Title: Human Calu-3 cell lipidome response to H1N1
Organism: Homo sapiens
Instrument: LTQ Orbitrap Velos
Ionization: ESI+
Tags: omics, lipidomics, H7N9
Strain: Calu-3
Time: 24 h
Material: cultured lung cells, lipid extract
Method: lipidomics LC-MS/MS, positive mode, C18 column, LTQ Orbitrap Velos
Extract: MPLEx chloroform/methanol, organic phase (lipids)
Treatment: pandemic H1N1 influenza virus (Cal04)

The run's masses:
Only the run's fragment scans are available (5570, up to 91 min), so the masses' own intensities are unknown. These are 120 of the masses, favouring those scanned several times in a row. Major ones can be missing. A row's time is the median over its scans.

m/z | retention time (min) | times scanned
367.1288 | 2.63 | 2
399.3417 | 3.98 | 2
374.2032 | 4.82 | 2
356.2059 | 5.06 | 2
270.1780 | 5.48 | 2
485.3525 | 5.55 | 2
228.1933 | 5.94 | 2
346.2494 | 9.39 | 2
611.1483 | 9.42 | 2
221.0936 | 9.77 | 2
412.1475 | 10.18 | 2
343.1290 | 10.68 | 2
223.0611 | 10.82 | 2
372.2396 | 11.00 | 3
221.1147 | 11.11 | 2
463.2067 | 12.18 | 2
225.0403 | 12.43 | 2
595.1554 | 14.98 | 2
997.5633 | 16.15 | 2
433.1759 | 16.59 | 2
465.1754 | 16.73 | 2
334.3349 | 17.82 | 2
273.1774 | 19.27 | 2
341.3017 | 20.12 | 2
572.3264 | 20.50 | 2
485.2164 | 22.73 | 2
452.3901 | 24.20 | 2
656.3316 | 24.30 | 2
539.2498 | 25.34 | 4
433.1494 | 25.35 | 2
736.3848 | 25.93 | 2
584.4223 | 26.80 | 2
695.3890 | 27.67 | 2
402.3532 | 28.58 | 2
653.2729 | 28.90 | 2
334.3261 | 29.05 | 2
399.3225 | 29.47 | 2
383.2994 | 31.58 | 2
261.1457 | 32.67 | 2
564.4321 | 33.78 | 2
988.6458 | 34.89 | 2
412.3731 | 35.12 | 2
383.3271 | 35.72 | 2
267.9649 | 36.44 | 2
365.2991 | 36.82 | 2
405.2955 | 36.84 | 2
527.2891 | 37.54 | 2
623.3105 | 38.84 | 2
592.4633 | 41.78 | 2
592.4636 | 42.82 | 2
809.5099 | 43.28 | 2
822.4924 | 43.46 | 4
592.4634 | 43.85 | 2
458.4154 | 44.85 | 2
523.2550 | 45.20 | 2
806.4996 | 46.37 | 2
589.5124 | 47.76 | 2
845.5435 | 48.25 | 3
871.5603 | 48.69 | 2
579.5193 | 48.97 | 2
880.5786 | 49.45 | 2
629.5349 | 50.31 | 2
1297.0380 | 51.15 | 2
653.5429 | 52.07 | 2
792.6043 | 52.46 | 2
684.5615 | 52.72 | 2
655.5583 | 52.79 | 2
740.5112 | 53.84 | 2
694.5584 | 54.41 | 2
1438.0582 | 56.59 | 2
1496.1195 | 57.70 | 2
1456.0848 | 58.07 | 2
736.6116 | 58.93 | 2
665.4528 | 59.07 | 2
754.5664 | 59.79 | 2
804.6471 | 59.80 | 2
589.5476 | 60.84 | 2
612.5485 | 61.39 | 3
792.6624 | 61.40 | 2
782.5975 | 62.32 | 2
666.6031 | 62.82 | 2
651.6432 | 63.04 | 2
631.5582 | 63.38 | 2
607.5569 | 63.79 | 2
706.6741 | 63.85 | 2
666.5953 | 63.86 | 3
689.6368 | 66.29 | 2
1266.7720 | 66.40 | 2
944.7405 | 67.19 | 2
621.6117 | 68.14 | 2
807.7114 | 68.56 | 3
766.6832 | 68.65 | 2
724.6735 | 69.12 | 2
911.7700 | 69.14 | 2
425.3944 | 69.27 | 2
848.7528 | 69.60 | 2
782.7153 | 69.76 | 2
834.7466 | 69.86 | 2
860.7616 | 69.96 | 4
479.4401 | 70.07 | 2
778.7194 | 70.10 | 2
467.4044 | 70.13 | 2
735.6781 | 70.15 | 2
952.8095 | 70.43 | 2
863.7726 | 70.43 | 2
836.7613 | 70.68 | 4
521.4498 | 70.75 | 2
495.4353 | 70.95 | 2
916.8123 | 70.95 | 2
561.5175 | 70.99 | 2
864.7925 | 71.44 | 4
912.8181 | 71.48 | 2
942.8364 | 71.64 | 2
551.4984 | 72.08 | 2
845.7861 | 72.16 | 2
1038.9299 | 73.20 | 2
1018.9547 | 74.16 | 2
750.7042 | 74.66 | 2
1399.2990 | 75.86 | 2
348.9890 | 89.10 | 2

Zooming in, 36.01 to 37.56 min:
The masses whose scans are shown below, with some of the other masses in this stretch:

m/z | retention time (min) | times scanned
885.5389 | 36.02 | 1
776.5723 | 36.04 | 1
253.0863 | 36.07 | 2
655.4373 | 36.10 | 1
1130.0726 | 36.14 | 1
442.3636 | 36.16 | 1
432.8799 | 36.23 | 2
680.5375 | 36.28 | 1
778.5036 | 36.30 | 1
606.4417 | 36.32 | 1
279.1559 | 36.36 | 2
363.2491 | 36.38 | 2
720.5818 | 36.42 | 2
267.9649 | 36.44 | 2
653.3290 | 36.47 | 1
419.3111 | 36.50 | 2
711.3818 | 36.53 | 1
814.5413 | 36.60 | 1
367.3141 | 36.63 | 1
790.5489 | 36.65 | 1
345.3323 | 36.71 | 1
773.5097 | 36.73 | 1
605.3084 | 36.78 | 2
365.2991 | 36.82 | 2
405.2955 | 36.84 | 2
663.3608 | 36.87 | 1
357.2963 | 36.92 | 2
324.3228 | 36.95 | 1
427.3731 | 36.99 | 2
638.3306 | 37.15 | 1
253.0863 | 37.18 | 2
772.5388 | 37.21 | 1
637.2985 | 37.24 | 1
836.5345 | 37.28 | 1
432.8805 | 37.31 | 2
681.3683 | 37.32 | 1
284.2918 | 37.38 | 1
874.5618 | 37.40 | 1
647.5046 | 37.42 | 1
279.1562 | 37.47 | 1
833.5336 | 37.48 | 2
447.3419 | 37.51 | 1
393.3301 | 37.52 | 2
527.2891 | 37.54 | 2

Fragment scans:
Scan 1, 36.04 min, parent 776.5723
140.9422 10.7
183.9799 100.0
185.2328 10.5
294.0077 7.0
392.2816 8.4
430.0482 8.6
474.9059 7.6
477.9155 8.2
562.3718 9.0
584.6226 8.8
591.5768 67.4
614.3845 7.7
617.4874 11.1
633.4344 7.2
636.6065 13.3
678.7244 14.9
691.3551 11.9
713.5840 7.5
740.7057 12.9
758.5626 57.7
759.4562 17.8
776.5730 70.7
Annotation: Ion formula probably C42H83NO9P+. This ion alone may not settle the call.

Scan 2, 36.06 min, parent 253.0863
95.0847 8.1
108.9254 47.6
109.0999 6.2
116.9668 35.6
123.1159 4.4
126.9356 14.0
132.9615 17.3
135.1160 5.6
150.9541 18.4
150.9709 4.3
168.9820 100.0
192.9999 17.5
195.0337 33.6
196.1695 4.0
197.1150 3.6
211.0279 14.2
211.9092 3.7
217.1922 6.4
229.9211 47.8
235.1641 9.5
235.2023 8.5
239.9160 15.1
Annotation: Low-mass fragments fit 109.0999 C8H13+, 95.0847 C7H11+. Formula: undetermined. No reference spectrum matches.

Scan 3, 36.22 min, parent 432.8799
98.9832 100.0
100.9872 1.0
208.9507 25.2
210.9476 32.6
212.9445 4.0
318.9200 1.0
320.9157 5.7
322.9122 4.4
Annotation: Likely inorganic or metal-containing ion.

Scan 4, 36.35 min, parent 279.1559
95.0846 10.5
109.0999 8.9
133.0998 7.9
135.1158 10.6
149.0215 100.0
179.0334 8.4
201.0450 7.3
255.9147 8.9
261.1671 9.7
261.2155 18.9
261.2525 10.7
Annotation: Ion formula probably C16H23O4+. Likely class: Benzene and substituted derivatives.
Candidates for C16H22O4 [M+H]+, with the chance of each:
Dibutyl phthalate, CCCCOC(=O)c1ccccc1C(=O)OCCCC (0.13)
none of these (0.87)
Peak formulas, by exact mass:
95.0846: C7H11+
109.0999: C8H13+
133.0998: C10H13+
135.1158: C10H15+
149.0215: C8H5O3+

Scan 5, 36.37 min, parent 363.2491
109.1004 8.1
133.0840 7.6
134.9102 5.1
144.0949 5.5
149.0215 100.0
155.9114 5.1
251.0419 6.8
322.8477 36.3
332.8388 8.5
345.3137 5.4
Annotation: Tentatively Diheptyl phthalate, CCCCCCCOC(=O)c1ccccc1C(=O)OCCCCCCC or a related isomer (C22H34O4, [M+H]+).
Peak formulas, by exact mass:
109.1004: C8H13+
149.0215: C8H5O3+

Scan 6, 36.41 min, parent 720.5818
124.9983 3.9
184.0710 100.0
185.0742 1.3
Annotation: Lipid PC O-32:0 (C40H82NO7P, [M+H]+); chains and positions are not fixed.
Peak formulas, by exact mass:
184.0710: C5H15NO4P+

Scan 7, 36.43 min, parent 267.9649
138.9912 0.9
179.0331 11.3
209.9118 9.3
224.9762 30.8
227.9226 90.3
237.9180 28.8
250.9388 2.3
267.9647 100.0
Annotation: Likely inorganic or metal-containing ion.

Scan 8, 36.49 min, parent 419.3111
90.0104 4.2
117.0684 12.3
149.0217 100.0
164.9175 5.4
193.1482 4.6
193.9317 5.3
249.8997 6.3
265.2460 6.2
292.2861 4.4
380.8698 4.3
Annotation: Ion formula probably C26H43O4+. Likely class: Benzene and substituted derivatives.
Candidates for C26H42O4 [M+H]+, with the chance of each:
Diisononyl phthalate, CC(C)CCCCCCOC(=O)c1ccccc1C(=O)OCCCCCCC(C)C (0.15)
none of these (0.85)
Peak formulas, by exact mass:
117.0684: C9H9+
149.0217: C8H5O3+

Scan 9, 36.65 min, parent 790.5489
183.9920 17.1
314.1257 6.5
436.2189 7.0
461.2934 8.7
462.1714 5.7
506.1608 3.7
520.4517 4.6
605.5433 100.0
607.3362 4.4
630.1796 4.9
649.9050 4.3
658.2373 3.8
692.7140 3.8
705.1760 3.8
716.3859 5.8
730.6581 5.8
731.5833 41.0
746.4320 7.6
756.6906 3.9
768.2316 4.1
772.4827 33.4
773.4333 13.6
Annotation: Lipid: PS 36:1 (C42H80NO10P, [M+H]+). Only the total of carbons and double bonds is known.
Peak formulas, by exact mass:
520.4517: C29H62NO6+
605.5433: C39H73O4+

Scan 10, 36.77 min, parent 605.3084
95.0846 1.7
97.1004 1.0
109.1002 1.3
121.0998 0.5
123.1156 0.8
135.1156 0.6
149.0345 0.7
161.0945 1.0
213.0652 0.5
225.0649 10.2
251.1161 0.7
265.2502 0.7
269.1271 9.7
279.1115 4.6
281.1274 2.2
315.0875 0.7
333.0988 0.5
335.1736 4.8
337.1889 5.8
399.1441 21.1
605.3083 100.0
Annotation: Ion C33H51O6P2+, likely [M+H]+ of C33H50O6P2; structure open. Likely class: Benzene and substituted derivatives.
Peak formulas, by exact mass:
95.0846: C7H11+
97.1004: C7H13+
109.1002: C8H13+
161.0945: C11H13O+
225.0649: C11H14O3P+
269.1271: C14H22O3P+
279.1115: C15H20O3P+
281.1274: C15H22O3P+
335.1736: C19H28O3P+
337.1889: C19H30O3P+
399.1441: C19H29O5P2+
605.3083: C33H51O6P2+ precursor

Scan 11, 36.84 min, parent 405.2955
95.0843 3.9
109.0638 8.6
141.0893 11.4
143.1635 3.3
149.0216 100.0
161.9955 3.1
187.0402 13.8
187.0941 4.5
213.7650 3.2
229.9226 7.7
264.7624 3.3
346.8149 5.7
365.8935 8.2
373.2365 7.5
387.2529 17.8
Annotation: Tentative formulas, best first: C25H41O4+, score 0.59. Top candidate: [M+H]+ of C25H40O4. Assuming C25H41O4+: assigned product ions: 187.0941 C9H15O4+, 149.0216 C8H5O3+, 141.0893 C8H13O2+, 109.0638 C7H9O+. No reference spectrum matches.

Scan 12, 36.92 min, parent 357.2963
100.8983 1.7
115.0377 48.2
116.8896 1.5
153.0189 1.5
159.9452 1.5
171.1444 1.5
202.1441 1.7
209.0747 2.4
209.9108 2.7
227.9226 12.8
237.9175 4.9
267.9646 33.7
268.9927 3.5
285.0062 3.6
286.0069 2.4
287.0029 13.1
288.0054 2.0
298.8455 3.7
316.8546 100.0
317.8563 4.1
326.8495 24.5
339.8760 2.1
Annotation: Ion formula probably C21H41O4+. Some main peaks are unassigned, so the spectrum may be mixed.

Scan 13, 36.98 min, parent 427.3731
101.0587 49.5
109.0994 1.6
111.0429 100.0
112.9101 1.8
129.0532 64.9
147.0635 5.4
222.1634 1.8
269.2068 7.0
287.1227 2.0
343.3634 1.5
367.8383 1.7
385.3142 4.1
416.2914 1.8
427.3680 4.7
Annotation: Ion C26H51O4+, likely [M+H]+ of C26H50O4; structure open. Likely class: Fatty Acyls.
Candidates for C26H50O4 [M+H]+, with the chance of each:
bis(8-methylnonyl) hexanedioate, CC(C)CCCCCCCOC(=O)CCCCC(=O)OCCCCCCCC(C)C (0.21)
didecyl hexanedioate, CCCCCCCCCCOC(=O)CCCCC(=O)OCCCCCCCCCC (0.08)
bis(5-methyl-2-propan-2-ylhexyl) hexanedioate, CC(C)CCC(COC(=O)CCCCC(=O)OCC(CCC(C)C)C(C)C)C(C)C (0.03)
none of these (0.68)
Peak formulas, by exact mass:
101.0587: C5H9O2+
111.0429: C6H7O2+
129.0532: C6H9O3+
147.0635: C6H11O4+

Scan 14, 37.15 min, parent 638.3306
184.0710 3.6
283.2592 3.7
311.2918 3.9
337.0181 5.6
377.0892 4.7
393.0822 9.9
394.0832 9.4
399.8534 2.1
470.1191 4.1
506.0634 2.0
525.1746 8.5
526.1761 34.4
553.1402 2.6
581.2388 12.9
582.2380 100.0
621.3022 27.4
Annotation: Ion formula probably C33H54NO7P2+. This ion alone may not settle the call. Some main peaks are unassigned, so the spectrum may be mixed.

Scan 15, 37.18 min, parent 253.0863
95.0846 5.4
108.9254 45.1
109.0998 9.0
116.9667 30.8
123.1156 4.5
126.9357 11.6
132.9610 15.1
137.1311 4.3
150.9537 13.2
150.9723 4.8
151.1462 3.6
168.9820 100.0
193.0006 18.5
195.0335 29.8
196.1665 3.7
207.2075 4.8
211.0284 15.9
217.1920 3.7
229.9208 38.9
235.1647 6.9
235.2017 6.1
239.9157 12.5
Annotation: Low-mass fragments fit 109.0998 C8H13+, 95.0846 C7H11+. Formula: undetermined. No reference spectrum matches.

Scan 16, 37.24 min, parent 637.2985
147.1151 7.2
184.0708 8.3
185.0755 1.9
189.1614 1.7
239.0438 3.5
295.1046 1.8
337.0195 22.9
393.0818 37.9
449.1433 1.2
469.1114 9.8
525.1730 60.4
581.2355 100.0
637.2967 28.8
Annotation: Precursor loses C4H8 to 581.2355. Low-mass fragments fit 147.1151 C11H15+. Tentative formulas, best first: C33H51O8P2+, score 0.15. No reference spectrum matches.

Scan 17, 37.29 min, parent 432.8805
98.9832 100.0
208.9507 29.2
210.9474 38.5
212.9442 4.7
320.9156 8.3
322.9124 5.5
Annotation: Likely inorganic or metal-containing ion.

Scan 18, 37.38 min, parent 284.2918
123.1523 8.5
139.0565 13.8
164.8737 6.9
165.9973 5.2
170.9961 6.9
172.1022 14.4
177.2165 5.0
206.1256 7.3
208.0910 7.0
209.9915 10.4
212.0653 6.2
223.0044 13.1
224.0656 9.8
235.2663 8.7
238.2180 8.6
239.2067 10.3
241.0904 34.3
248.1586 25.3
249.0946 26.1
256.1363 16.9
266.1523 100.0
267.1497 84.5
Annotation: Ion formula probably C18H38NO+. A better scan would help confirm this. Some main peaks are unassigned, so the spectrum may be mixed.

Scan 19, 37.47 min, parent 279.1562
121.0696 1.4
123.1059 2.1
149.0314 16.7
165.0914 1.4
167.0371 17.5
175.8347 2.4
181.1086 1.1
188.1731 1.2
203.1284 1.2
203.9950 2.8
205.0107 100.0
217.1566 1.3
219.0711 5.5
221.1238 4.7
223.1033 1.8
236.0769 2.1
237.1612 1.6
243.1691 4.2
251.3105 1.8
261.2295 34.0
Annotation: Ion formula C16H23O4+; adduct and structure open. A better scan would help confirm this. Some main peaks are unassigned, so the spectrum may be mixed.

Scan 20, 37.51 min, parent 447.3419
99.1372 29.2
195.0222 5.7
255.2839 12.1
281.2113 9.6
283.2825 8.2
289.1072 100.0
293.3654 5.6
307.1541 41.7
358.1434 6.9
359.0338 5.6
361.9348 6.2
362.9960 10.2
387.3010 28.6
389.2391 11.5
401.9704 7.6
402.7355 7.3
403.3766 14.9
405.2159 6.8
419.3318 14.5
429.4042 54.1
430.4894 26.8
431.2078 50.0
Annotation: Ion formula probably C28H47O4+. A better scan would help confirm this. Some main peaks are unassigned, so the spectrum may be mixed.

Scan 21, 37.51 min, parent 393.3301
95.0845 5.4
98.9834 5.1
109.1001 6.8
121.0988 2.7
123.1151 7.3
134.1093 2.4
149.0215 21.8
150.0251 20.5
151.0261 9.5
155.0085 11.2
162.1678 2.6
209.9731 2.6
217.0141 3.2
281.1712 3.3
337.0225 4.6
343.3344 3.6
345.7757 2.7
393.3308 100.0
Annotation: Low-mass fragments fit 123.1151 C9H15+, 109.1001 C8H13+, 95.0845 C7H11+. Formula: undetermined. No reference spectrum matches.

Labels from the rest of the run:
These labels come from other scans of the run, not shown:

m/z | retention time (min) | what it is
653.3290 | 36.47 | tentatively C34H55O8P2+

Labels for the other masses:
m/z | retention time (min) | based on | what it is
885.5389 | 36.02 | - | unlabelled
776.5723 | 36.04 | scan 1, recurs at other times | tentatively C42H83NO9P+ (perhaps background, or a peak's tail)
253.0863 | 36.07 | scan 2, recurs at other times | unlabelled (perhaps background, or a peak's tail)
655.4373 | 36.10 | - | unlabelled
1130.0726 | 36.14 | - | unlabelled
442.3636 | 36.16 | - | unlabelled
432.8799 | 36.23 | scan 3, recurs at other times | probably an inorganic or metal-containing ion (perhaps background, or a peak's tail)
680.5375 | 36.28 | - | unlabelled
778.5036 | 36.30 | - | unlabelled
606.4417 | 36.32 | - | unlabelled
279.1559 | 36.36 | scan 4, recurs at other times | tentatively C16H23O4+ (perhaps background, or a peak's tail)
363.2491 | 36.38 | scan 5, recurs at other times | tentatively Diheptyl phthalate or an isomer, C22H34O4 [M+H]+, usually a lab contaminant (perhaps background, or a peak's tail)
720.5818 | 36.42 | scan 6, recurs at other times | PC O-32:0, C40H82NO7P [M+H]+ (perhaps background, or a peak's tail)
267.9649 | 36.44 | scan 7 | probably an inorganic or metal-containing ion
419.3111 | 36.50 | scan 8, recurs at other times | tentatively C26H43O4+ (perhaps background, or a peak's tail)
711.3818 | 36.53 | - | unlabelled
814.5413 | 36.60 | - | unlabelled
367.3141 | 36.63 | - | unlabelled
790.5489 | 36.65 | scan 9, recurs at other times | PS 36:1, C42H80NO10P [M+H]+ (perhaps background, or a peak's tail)
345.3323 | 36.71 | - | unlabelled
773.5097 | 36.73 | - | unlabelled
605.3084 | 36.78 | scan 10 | probably C33H50O6P2 [M+H]+
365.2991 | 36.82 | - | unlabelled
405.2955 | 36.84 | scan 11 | unlabelled
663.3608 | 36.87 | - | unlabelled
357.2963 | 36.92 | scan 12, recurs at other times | tentatively C21H41O4+ (the spectrum may be mixed) (perhaps background, or a peak's tail)
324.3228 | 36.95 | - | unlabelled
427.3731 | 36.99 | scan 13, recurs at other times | probably C26H50O4 [M+H]+ (perhaps background, or a peak's tail)
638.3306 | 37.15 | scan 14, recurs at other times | tentatively C33H54NO7P2+ (the spectrum may be mixed) (perhaps background, or a peak's tail)
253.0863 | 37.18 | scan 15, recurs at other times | unlabelled (perhaps background, or a peak's tail)
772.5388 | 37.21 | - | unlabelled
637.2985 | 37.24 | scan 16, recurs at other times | unlabelled (perhaps background, or a peak's tail)
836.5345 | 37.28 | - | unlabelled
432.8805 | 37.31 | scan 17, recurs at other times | probably an inorganic or metal-containing ion (perhaps background, or a peak's tail)
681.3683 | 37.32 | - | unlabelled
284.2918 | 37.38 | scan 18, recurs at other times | tentatively C18H38NO+ (the spectrum may be mixed) (perhaps background, or a peak's tail)
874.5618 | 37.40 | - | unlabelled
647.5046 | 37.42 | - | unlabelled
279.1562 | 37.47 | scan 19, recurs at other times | probably C16H23O4+ (the spectrum may be mixed) (perhaps background, or a peak's tail)
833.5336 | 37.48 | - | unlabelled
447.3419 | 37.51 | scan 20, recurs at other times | tentatively C28H47O4+ (the spectrum may be mixed) (perhaps background, or a peak's tail)
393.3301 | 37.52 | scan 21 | unlabelled
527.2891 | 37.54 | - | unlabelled